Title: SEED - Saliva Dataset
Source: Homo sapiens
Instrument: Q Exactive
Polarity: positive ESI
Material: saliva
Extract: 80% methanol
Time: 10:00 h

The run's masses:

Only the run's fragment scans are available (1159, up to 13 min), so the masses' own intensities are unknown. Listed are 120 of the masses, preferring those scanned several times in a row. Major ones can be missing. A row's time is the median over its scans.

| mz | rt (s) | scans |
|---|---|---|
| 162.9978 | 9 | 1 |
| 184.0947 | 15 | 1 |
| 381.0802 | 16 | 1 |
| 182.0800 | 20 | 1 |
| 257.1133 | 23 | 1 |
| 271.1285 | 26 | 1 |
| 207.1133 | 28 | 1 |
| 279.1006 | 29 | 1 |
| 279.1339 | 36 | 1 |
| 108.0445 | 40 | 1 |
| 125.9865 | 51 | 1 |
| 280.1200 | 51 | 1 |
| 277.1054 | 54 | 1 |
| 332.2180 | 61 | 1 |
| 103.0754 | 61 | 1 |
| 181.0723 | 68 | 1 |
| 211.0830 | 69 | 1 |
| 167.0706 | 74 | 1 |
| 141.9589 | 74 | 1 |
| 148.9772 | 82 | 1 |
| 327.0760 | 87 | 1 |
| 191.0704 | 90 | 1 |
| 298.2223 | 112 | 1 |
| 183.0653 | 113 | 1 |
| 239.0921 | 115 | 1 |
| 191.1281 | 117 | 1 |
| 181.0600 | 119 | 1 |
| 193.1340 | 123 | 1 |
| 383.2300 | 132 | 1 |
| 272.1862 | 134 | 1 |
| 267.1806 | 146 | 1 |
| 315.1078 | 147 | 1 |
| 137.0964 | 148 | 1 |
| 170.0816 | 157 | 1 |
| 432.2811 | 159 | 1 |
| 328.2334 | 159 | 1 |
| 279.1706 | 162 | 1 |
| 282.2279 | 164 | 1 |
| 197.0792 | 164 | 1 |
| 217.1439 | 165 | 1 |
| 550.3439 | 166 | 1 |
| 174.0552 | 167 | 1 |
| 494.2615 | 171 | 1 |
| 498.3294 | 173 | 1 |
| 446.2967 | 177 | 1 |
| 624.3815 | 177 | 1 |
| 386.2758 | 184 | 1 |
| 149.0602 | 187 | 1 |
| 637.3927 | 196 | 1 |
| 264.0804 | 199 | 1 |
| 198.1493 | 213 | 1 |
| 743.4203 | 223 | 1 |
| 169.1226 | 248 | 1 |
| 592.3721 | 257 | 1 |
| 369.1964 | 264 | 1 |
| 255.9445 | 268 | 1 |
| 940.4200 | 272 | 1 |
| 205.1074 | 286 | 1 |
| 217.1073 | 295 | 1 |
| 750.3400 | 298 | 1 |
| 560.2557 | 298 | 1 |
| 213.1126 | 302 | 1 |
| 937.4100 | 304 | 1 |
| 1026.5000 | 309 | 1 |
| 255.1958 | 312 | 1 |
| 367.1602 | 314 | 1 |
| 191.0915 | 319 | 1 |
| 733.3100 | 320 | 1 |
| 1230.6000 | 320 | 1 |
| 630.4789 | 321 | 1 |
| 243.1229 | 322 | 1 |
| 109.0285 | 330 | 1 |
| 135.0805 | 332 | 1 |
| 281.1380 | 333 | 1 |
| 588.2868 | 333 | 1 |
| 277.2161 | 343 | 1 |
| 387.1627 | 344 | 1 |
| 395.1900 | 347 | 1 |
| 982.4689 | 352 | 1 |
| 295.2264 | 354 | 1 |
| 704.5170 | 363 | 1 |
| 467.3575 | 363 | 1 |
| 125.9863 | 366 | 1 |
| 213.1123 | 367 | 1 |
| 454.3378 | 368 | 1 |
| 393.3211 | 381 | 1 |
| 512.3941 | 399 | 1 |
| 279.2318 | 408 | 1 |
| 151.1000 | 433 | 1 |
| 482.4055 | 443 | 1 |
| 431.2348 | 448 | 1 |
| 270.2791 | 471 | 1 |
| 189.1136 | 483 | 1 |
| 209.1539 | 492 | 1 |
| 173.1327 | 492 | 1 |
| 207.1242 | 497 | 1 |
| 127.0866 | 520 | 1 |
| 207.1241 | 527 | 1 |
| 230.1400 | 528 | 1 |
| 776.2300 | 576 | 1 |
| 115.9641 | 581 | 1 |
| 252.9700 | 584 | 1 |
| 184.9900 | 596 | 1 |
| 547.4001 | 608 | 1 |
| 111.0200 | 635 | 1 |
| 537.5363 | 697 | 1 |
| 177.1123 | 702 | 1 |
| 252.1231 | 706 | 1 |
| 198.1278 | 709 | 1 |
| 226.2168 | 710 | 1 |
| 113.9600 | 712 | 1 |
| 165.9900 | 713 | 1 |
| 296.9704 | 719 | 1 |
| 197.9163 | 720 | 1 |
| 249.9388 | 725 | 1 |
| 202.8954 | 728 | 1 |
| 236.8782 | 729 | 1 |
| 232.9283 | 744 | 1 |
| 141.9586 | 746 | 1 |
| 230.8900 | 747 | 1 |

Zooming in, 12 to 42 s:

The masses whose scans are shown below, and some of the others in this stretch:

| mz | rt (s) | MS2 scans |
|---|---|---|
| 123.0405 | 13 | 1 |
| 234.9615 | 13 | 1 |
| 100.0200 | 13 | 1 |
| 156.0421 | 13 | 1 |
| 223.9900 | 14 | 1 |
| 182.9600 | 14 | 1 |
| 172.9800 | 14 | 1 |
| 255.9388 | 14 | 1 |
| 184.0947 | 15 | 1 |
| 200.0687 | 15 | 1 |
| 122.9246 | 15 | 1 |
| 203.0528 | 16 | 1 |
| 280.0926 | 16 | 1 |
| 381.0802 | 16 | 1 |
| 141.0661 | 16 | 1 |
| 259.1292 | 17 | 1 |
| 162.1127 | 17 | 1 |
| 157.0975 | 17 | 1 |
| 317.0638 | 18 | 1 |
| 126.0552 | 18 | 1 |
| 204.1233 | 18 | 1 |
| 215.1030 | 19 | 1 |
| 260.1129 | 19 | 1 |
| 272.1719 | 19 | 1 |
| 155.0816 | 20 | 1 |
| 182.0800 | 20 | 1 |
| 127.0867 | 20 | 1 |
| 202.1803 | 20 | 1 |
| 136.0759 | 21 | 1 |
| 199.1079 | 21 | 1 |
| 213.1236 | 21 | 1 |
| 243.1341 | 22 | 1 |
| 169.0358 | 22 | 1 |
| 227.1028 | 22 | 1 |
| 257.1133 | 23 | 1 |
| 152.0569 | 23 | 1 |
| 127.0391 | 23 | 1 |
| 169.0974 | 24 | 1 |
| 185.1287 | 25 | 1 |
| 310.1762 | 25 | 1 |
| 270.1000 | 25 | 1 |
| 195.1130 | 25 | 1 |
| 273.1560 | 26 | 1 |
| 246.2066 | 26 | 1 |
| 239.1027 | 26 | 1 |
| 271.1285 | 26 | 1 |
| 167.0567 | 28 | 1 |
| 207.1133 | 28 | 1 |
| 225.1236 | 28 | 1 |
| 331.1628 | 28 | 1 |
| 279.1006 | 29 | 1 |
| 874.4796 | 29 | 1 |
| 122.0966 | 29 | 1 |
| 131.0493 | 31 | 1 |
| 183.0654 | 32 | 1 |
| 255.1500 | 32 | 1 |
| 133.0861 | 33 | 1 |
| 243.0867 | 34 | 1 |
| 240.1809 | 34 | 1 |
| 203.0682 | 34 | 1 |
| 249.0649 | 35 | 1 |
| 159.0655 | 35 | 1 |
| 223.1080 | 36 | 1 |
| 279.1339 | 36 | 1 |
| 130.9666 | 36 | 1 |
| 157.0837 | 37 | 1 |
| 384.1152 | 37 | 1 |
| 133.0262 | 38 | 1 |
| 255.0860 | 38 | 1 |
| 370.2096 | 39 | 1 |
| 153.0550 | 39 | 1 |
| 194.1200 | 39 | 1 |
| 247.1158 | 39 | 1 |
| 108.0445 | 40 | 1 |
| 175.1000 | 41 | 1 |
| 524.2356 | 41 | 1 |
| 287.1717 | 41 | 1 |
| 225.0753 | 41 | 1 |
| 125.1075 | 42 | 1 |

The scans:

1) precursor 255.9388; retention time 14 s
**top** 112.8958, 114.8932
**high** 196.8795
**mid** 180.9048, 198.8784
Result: Reads as inorganic or metal-containing ion.

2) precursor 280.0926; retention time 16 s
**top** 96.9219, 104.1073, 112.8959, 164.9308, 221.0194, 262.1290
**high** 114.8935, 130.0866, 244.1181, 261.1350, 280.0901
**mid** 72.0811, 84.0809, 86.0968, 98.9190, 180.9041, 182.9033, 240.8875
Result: Ion formula C8H20NNaO6P+; adduct and structure open. This scan alone may not settle the call. Some main peaks are unassigned, so the spectrum may be mixed.

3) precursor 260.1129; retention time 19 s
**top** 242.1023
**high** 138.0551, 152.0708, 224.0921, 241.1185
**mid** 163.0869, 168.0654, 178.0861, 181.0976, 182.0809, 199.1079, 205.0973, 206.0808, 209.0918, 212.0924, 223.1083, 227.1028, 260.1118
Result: C11H18NO6+; most likely C11H17NO6 as [M+H]+. No structure assigned.
Assigned peaks: 138.0551 C7H8NO2+; 152.0708 C8H10NO2+; 168.0654 C8H10NO3+ (loss of C3H8O3); 178.0861 C10H12NO2+; 182.0809 C9H12NO3+ (loss of C2H6O3); 206.0808 C11H12NO3+ (loss of 3 H2O); 212.0924 C10H14NO4+ (loss of CH4O2); 224.0921 C11H14NO4+ (loss of 2 H2O); 242.1023 C11H16NO5+ (loss of H2O); 260.1118 C11H18NO6+ (precursor)

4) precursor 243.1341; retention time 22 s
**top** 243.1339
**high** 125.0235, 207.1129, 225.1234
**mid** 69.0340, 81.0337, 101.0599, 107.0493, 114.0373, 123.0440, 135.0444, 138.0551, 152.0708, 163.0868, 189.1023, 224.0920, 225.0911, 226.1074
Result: Ion formula C11H19N2O4+; adduct and structure open.
Assigned peaks: 69.0340 C4H5O+; 81.0337 C5H5O+; 101.0599 C5H9O2+; 107.0493 C7H7O+; 123.0440 C7H7O2+; 125.0235 C6H5O3+; 135.0444 C8H7O2+; 138.0551 C7H8NO2+; 152.0708 C8H10NO2+ (loss of C3H9NO2); 163.0868 C9H11N2O+; 189.1023 C11H13N2O+ (loss of 3 H2O); 207.1129 C11H15N2O2+ (loss of 2 H2O); 225.1234 C11H17N2O3+ (loss of H2O); 226.1074 C11H16NO4+ (loss of NH3); 243.1339 C11H19N2O4+ (precursor)

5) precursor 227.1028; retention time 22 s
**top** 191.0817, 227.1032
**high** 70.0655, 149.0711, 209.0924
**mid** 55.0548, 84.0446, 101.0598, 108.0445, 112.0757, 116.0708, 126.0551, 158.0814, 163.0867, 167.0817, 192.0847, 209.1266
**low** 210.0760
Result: Ion formula C10H15N2O4+; adduct and structure open.
Assigned peaks: 55.0548 C4H7+; 70.0655 C4H8N+; 84.0446 C4H6NO+; 101.0598 C5H9O2+; 108.0445 C6H6NO+; 112.0757 C6H10NO+; 116.0708 C5H10NO2+; 126.0551 C6H8NO2+; 149.0711 C8H9N2O+ (loss of C2H6O3); 158.0814 C7H12NO3+ (loss of C3H3NO); 163.0867 C9H11N2O+ (loss of CH2O2 + H2O); 167.0817 C8H11N2O2+ (loss of C2H4O2); 191.0817 C10H11N2O2+ (loss of 2 H2O); 209.0924 C10H13N2O3+ (loss of H2O); 227.1032 C10H15N2O4+ (precursor)
Structure candidates for C10H14N2O4 [M+H]+, most likely first: O=C(O)CCC1C=NC(CCC(=O)O)C=N1 0.31; Cyclo(Pro-Glu), O=C(O)CCC1NC(=O)C2CCCN2C1=O 0.08; something else 0.61

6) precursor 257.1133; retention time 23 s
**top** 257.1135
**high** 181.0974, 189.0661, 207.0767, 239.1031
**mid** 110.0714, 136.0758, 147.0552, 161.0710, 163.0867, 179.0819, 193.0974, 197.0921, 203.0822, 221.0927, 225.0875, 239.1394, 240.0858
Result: C11H17N2O5+; most likely C11H16N2O5 as [M+H]+. No structure assigned.
Assigned peaks: 136.0758 C8H10NO+; 147.0552 C8H7N2O+; 161.0710 C9H9N2O+; 163.0867 C9H11N2O+ (loss of C2H6O4); 179.0819 C9H11N2O2+ (loss of C2H6O3); 181.0974 C9H13N2O2+ (loss of C2H4O3); 189.0661 C10H9N2O2+; 193.0974 C10H13N2O2+ (loss of CH2O2 + H2O); 197.0921 C9H13N2O3+ (loss of C2H4O2); 203.0822 C11H11N2O2+ (loss of 3 H2O); 207.0767 C10H11N2O3+; 221.0927 C11H13N2O3+ (loss of 2 H2O); 225.0875 C10H13N2O4+ (loss of CH4O); 239.1031 C11H15N2O4+ (loss of H2O); 257.1135 C11H17N2O5+ (precursor)

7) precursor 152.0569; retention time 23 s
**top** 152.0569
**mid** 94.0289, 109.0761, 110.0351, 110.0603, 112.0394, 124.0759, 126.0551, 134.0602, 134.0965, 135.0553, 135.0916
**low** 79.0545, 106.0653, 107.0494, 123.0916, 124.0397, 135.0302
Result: Ion formula C5H6N5O+; adduct and structure open.

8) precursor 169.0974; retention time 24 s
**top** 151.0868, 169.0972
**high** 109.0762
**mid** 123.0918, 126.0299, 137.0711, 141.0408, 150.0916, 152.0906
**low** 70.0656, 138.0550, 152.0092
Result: Ion formula C8H13N2O2+; adduct and structure open.
Assigned peaks: 109.0762 C6H9N2+ (loss of C2H4O2); 123.0918 C7H11N2+ (loss of CH2O2); 137.0711 C7H9N2O+ (loss of CH4O); 151.0868 C8H11N2O+ (loss of H2O); 169.0972 C8H13N2O2+ (precursor)

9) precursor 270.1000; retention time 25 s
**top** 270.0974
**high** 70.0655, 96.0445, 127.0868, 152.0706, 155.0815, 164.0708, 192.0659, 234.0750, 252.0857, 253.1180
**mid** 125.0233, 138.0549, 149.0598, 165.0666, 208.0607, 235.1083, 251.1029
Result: Best ion formula, uncertain: C12H16NO6+.
Assigned peaks: 70.0655 C4H8N+; 96.0445 C5H6NO+; 125.0233 C6H5O3+; 138.0549 C7H8NO2+; 149.0598 C9H9O2+; 152.0706 C8H10NO2+; 164.0708 C9H10NO2+; 192.0659 C10H10NO3+ (loss of C2H6O3); 208.0607 C10H10NO4+ (loss of C2H6O2); 270.0974 C12H16NO6+ (precursor)

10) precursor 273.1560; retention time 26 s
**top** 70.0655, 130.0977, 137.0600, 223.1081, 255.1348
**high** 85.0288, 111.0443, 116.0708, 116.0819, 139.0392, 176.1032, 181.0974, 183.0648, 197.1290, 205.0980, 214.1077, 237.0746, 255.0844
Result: Candidate ion formulas, none certain: C11H21N4O4+ 0.24. By mass alone: 130.0977 C5H12N3O+, 116.0819 C4H10N3O+, 116.0708 C5H10NO2+, 111.0443 C6H7O2+, 85.0288 C4H5O2+, 70.0655 C4H8N+. Possible markers: 70.0655 (proline immonium).

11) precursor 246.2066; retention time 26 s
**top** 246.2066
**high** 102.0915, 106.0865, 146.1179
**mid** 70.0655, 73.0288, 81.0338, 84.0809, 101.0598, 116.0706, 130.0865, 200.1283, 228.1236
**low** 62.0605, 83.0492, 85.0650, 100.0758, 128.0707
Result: Ion formula C13H28NO3+; adduct and structure open.
Assigned peaks: 62.0605 C2H8NO+; 70.0655 C4H8N+; 73.0288 C3H5O2+; 81.0338 C5H5O+; 83.0492 C5H7O+; 84.0809 C5H10N+; 85.0650 C5H9O+; 100.0758 C5H10NO+; 101.0598 C5H9O2+; 102.0915 C5H12NO+; 106.0865 C4H12NO2+; 116.0706 C5H10NO2+; 128.0707 C6H10NO2+; 130.0865 C6H12NO2+; 146.1179 C7H16NO2+; 246.2066 C13H28NO3+ (precursor)
Structure candidates for C13H27NO3 [M+H]+, most likely first: CC1(C)CC(O)CC(C)(C)N1CCOCCO (in silico) 0.13; CC(C)(O)CON1C(C)(C)CC(O)CC1(C)C 0.04; something else 0.83

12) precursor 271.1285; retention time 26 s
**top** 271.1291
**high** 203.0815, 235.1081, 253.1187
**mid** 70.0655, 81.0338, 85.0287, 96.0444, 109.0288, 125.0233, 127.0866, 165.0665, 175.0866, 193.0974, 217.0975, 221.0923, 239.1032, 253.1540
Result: Ion formula C12H19N2O5+; adduct and structure open.
Assigned peaks: 70.0655 C4H8N+; 81.0338 C5H5O+; 85.0287 C4H5O2+; 96.0444 C5H6NO+; 109.0288 C6H5O2+; 125.0233 C6H5O3+; 127.0866 C6H11N2O+; 165.0665 C8H9N2O2+; 175.0866 C10H11N2O+; 193.0974 C10H13N2O2+ (loss of C2H6O3); 203.0815 C11H11N2O2+; 217.0975 C12H13N2O2+ (loss of 3 H2O); 221.0923 C11H13N2O3+; 235.1081 C12H15N2O3+ (loss of 2 H2O); 239.1032 C11H15N2O4+ (loss of CH4O); 253.1187 C12H17N2O4+ (loss of H2O); 271.1291 C12H19N2O5+ (precursor)

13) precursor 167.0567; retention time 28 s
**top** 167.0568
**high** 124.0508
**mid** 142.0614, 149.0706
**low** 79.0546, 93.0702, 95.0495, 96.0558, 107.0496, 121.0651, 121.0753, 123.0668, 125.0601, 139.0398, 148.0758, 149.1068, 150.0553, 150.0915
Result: C6H7N4O2+; most likely C6H6N4O2 as [M+H]+. No structure assigned.
Assigned peaks: 96.0558 C4H6N3+ (loss of C2HNO2); 123.0668 C5H7N4+ (loss of CO2); 124.0508 C5H6N3O+ (loss of HNCO); 167.0568 C6H7N4O2+ (precursor)

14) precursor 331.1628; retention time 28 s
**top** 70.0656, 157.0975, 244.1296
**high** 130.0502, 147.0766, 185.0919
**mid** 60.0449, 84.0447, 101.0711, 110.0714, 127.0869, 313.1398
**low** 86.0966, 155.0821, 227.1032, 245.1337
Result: C13H23N4O6+; most likely C13H22N4O6 as [M+H]+. No structure assigned. Class: Polypeptides.
Assigned peaks: 60.0449 C2H6NO+; 70.0656 C4H8N+; 84.0447 C4H6NO+; 101.0711 C4H9N2O+; 110.0714 C5H8N3+; 127.0869 C6H11N2O+; 130.0502 C5H8NO3+; 147.0766 C5H11N2O3+; 157.0975 C7H13N2O2+; 185.0919 C8H13N2O3+; 244.1296 C10H18N3O4+ (loss of C3H5NO2)
Structure candidates for C13H22N4O6 [M+H]+, most likely first: Ser-Pro-Gln, NC(=O)CCC(NC(=O)C1CCCN1C(=O)C(N)CO)C(=O)O 0.49; something else 0.51

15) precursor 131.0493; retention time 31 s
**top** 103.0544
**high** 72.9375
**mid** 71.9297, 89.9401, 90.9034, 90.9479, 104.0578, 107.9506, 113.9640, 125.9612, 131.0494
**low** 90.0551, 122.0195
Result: Ion formula C9H7O+; adduct and structure open.
Assigned peaks: 103.0544 C8H7+ (loss of CO); 131.0494 C9H7O+ (precursor)
Structure candidates for C9H8O2 [M+H-H2O]+, most likely first: Cinnamic acid, O=C(O)C=Cc1ccccc1 0.14; something else 0.86

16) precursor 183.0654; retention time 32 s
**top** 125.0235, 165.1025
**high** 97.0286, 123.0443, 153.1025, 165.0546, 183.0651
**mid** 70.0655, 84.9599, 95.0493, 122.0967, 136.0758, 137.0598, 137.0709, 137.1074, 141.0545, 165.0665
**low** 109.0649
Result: C9H11O4+; most likely C9H10O4 as [M+H]+. No structure assigned.
Assigned peaks: 95.0493 C6H7O+ (loss of C3H4O3); 97.0286 C5H5O2+ (loss of C4H6O2); 123.0443 C7H7O2+ (loss of C2H4O2); 125.0235 C6H5O3+ (loss of C3H6O); 137.0598 C8H9O2+ (loss of CH2O2); 141.0545 C7H9O3+ (loss of C2H2O); 165.0546 C9H9O3+ (loss of H2O); 183.0651 C9H11O4+ (precursor)

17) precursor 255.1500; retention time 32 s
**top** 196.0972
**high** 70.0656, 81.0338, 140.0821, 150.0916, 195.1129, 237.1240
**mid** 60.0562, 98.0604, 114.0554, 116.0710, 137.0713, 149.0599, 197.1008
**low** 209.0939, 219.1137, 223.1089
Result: By mass alone: 150.0916 C9H12NO+, 137.0713 C7H9N2O+, 98.0604 C5H8NO+, 81.0338 C5H5O+, 70.0656 C4H8N+. Possible markers: 70.0656 (proline immonium).

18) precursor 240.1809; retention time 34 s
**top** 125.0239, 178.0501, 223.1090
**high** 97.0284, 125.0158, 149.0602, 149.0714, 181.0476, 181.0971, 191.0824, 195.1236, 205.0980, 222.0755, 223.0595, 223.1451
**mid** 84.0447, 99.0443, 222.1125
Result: Ion formula C10H26NO5+; adduct and structure open. This scan alone may not settle the call. Some main peaks are unassigned, so the spectrum may be mixed.

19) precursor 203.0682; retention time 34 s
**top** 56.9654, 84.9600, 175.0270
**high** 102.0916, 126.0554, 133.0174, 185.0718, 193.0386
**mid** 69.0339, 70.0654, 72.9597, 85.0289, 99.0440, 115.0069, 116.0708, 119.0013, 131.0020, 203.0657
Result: Best ion formula, uncertain: C7H16KO4+. This ion alone may not settle the call. Some main peaks are unassigned, so the spectrum may be mixed.

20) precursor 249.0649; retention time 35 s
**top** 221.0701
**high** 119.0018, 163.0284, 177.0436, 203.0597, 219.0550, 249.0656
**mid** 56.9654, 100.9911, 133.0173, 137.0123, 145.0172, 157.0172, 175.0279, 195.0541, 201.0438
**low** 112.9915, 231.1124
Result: Likely calcium adduct ion: CaC8H17O6+.

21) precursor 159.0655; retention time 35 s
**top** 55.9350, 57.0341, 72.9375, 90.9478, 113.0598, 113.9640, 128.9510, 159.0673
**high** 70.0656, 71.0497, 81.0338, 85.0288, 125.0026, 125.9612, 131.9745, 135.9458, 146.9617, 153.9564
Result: Mass differences fit CH2O2 to 113.0598. By mass alone: 113.0598 C6H9O2+, 85.0288 C4H5O2+, 81.0338 C5H5O+, 71.0497 C4H7O+, 57.0341 C3H5O+.

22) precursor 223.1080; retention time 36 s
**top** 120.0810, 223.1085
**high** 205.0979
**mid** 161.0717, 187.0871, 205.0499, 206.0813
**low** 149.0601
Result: Ion formula C11H15N2O3+; adduct and structure open.
Assigned peaks: 120.0810 C8H10N+; 161.0717 C9H9N2O+ (loss of C2H6O2); 187.0871 C11H11N2O+ (loss of 2 H2O); 205.0979 C11H13N2O2+ (loss of H2O); 206.0813 C11H12NO3+ (loss of NH3); 223.1085 C11H15N2O3+ (precursor)

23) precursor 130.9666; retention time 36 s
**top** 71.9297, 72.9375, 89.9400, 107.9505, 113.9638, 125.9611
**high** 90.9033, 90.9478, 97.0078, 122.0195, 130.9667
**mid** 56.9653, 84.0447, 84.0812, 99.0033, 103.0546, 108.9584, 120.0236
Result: Likely iron adduct ion: FeC2H5NO2+.

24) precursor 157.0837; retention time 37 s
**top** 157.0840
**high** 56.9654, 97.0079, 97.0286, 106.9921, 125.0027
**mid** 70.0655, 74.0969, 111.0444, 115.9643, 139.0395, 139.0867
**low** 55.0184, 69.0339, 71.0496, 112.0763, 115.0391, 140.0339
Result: By mass alone: 112.0763 C6H10NO+, 111.0444 C6H7O2+, 97.0286 C5H5O2+.

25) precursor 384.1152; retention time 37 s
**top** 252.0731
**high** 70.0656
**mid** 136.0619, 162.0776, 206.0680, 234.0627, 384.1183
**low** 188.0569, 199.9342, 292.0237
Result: Formula C14H17N5O8, ion [M+H]+. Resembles S-N6-succinyladenosine (O=C(O)CC(Nc1ncnc2c1ncn2C1OC(CO)C(O)C1O)C(=O)O) but not peak for peak; possibly an isomer. Belongs to Nucleosides, nucleotides, and analogues / Purine nucleosides.
Assigned peaks: 136.0619 C5H6N5+; 162.0776 C7H8N5+; 188.0569 C8H6N5O+; 206.0680 C8H8N5O2+; 234.0627 C9H8N5O3+; 252.0731 C9H10N5O4+; 384.1183 C14H18N5O8+ (precursor)

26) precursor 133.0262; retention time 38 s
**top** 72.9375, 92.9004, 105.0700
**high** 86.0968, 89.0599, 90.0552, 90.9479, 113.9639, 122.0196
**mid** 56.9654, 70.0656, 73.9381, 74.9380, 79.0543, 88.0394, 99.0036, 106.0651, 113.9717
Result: Unassigned.

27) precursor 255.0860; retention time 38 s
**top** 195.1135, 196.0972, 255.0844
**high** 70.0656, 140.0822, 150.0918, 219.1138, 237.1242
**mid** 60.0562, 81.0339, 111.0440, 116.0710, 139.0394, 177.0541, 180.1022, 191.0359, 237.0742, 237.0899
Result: By mass alone: 150.0918 C9H12NO+, 140.0822 C6H10N3O+, 139.0394 C7H7O3+, 116.0710 C5H10NO2+, 111.0440 C6H7O2+, 81.0339 C5H5O+, 70.0656 C4H8N+. Possible markers: 70.0656 (proline immonium).

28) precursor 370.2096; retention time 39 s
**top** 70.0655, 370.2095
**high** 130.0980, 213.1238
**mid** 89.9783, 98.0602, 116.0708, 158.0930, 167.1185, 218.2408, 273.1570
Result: Best ion formula, uncertain: C16H28N5O5+. This scan alone may not settle the call.
Assigned peaks: 70.0655 C4H8N+; 98.0602 C5H8NO+; 116.0708 C5H10NO2+; 130.0980 C5H12N3O+; 158.0930 C6H12N3O2+; 167.1185 C9H15N2O+; 213.1238 C10H17N2O3+; 273.1570 C11H21N4O4+ (loss of C5H7NO); 370.2095 C16H28N5O5+ (precursor)

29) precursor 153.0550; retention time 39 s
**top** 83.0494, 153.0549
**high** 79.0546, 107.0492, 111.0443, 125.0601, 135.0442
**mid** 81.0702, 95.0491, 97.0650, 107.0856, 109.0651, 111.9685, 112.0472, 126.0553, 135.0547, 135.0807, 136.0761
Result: Ion formula C8H9O3+; adduct and structure open.
Assigned peaks: 79.0546 C6H7+ (loss of C2H2O3); 81.0702 C6H9+ (loss of C2O3); 83.0494 C5H7O+ (loss of C3H2O2); 95.0491 C6H7O+ (loss of C2H2O2); 97.0650 C6H9O+ (loss of C2O2); 107.0492 C7H7O+ (loss of CH2O2); 109.0651 C7H9O+ (loss of CO2); 111.0443 C6H7O2+ (loss of C2H2O); 125.0601 C7H9O2+ (loss of CO); 135.0442 C8H7O2+ (loss of H2O); 153.0549 C8H9O3+ (precursor)

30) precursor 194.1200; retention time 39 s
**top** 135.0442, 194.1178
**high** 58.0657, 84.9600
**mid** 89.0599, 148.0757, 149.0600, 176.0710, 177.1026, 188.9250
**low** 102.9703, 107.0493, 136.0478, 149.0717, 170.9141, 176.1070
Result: C11H16NO2+; most likely C11H15NO2 as [M+H]+. No structure assigned.
Assigned peaks: 58.0657 C3H8N+; 107.0493 C7H7O+ (loss of C4H9NO); 135.0442 C8H7O2+ (loss of C3H9N); 148.0757 C9H10NO+ (loss of C2H6O); 149.0600 C9H9O2+ (loss of C2H7N); 194.1178 C11H16NO2+ (precursor)
Structure candidates for C11H15NO2 [M+H]+, most likely first: Butyl 4-aminobenzoate, CCCCOC(=O)c1ccc(N)cc1 0.28; pentyl pyridine-4-carboxylate, CCCCCOC(=O)c1ccncc1 0.07; something else 0.65

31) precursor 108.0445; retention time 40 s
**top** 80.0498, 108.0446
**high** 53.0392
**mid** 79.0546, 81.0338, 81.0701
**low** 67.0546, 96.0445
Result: Ion formula C6H6NO+; adduct and structure open.
Assigned peaks: 53.0392 C4H5+ (loss of C2HNO); 80.0498 C5H6N+ (loss of CO); 81.0338 C5H5O+ (loss of HCN); 108.0446 C6H6NO+ (precursor)

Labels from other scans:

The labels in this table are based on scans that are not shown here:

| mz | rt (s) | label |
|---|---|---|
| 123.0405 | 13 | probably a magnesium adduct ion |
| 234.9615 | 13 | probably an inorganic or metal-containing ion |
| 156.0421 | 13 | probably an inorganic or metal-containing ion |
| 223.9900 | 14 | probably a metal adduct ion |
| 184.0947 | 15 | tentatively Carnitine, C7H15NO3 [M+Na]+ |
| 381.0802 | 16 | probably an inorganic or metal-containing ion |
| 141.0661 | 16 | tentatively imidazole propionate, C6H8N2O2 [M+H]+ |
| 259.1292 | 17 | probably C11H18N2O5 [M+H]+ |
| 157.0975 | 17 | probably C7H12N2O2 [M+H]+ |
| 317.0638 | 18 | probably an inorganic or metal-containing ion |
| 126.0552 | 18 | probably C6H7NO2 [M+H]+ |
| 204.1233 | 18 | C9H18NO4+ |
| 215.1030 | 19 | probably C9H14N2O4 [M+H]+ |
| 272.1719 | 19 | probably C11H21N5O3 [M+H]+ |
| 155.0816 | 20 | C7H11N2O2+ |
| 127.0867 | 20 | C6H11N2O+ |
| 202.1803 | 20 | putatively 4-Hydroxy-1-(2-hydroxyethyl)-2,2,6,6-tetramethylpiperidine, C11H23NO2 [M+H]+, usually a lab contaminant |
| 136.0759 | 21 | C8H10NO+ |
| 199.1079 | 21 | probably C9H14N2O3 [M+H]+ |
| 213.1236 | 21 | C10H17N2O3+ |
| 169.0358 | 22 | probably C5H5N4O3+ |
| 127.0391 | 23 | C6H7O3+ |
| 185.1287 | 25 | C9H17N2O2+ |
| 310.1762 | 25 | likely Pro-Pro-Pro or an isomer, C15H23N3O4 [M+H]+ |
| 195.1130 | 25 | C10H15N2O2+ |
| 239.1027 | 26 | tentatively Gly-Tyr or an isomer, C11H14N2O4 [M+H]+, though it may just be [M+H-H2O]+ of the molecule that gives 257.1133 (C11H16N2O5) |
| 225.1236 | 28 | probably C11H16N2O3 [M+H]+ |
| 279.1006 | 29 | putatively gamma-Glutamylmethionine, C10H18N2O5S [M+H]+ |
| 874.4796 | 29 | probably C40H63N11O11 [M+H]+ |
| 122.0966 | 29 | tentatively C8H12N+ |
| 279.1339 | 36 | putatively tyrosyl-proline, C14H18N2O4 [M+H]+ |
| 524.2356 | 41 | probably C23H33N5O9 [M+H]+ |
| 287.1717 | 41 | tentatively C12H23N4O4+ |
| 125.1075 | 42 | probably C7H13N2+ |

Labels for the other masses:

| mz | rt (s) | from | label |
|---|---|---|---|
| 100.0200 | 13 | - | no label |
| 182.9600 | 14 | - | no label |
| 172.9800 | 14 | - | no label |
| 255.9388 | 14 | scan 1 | probably an inorganic or metal-containing ion |
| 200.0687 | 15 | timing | probably [M+K]+ of the molecule that gives 184.0947 (tentatively Carnitine) |
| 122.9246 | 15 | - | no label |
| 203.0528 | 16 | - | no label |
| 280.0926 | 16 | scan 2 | probably C8H20NNaO6P+ (the spectrum may be mixed) |
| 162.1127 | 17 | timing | probably [M+H]+ of the molecule that gives 184.0947 (tentatively Carnitine) |
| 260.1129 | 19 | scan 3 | probably C11H17NO6 [M+H]+ |
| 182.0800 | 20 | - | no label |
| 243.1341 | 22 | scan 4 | C11H19N2O4+ |
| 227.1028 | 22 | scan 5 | C10H15N2O4+ |
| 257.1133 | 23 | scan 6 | probably C11H16N2O5 [M+H]+ |
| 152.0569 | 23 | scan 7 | probably C5H6N5O+ |
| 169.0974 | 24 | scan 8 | C8H13N2O2+ |
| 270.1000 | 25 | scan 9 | tentatively C12H16NO6+ |
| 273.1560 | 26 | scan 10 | no label |
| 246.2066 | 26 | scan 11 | C13H28NO3+ |
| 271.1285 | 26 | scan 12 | C12H19N2O5+ |
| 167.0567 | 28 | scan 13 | probably C6H6N4O2 [M+H]+ |
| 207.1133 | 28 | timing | probably [M+H-H2O]+ of the molecule that gives 225.1236 (C11H16N2O3) |
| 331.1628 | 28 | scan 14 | probably C13H22N4O6 [M+H]+ |
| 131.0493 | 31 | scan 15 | C9H7O+ |
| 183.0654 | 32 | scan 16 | probably C9H10O4 [M+H]+ |
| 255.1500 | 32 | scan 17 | no label |
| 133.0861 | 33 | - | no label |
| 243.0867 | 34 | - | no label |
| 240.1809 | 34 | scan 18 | probably C10H26NO5+ (the spectrum may be mixed) |
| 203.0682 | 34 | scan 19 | tentatively C7H16KO4+ (the spectrum may be mixed) |
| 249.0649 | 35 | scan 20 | probably a calcium adduct ion |
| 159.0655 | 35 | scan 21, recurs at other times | no label (perhaps background, or a peak's tail) |
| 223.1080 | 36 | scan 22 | C11H15N2O3+ |
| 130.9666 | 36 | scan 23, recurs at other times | probably an iron adduct ion (perhaps background, or a peak's tail) |
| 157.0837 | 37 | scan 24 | no label |
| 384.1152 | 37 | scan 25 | tentatively S-N6-succinyladenosine or an isomer, C14H17N5O8 [M+H]+ |
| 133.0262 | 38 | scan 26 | no label |
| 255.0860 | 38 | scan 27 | no label |
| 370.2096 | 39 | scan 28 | tentatively C16H28N5O5+ |
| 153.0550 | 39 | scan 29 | C8H9O3+ |
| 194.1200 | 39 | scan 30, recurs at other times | probably C11H15NO2 [M+H]+ (perhaps background, or a peak's tail) |
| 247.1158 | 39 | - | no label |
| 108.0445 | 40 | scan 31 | C6H6NO+ |
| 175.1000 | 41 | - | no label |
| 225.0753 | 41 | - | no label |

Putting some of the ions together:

- At 15 s, 3 masses probably come from one molecule, tentatively Carnitine (C7H15NO3): 184.0947 [M+Na]+, 162.1127 [M+H]+ and 200.0687 [M+K]+.
- At 28 s, 2 masses probably come from one molecule, C11H16N2O3: 225.1236 [M+H]+ and 207.1133 [M+H-H2O]+.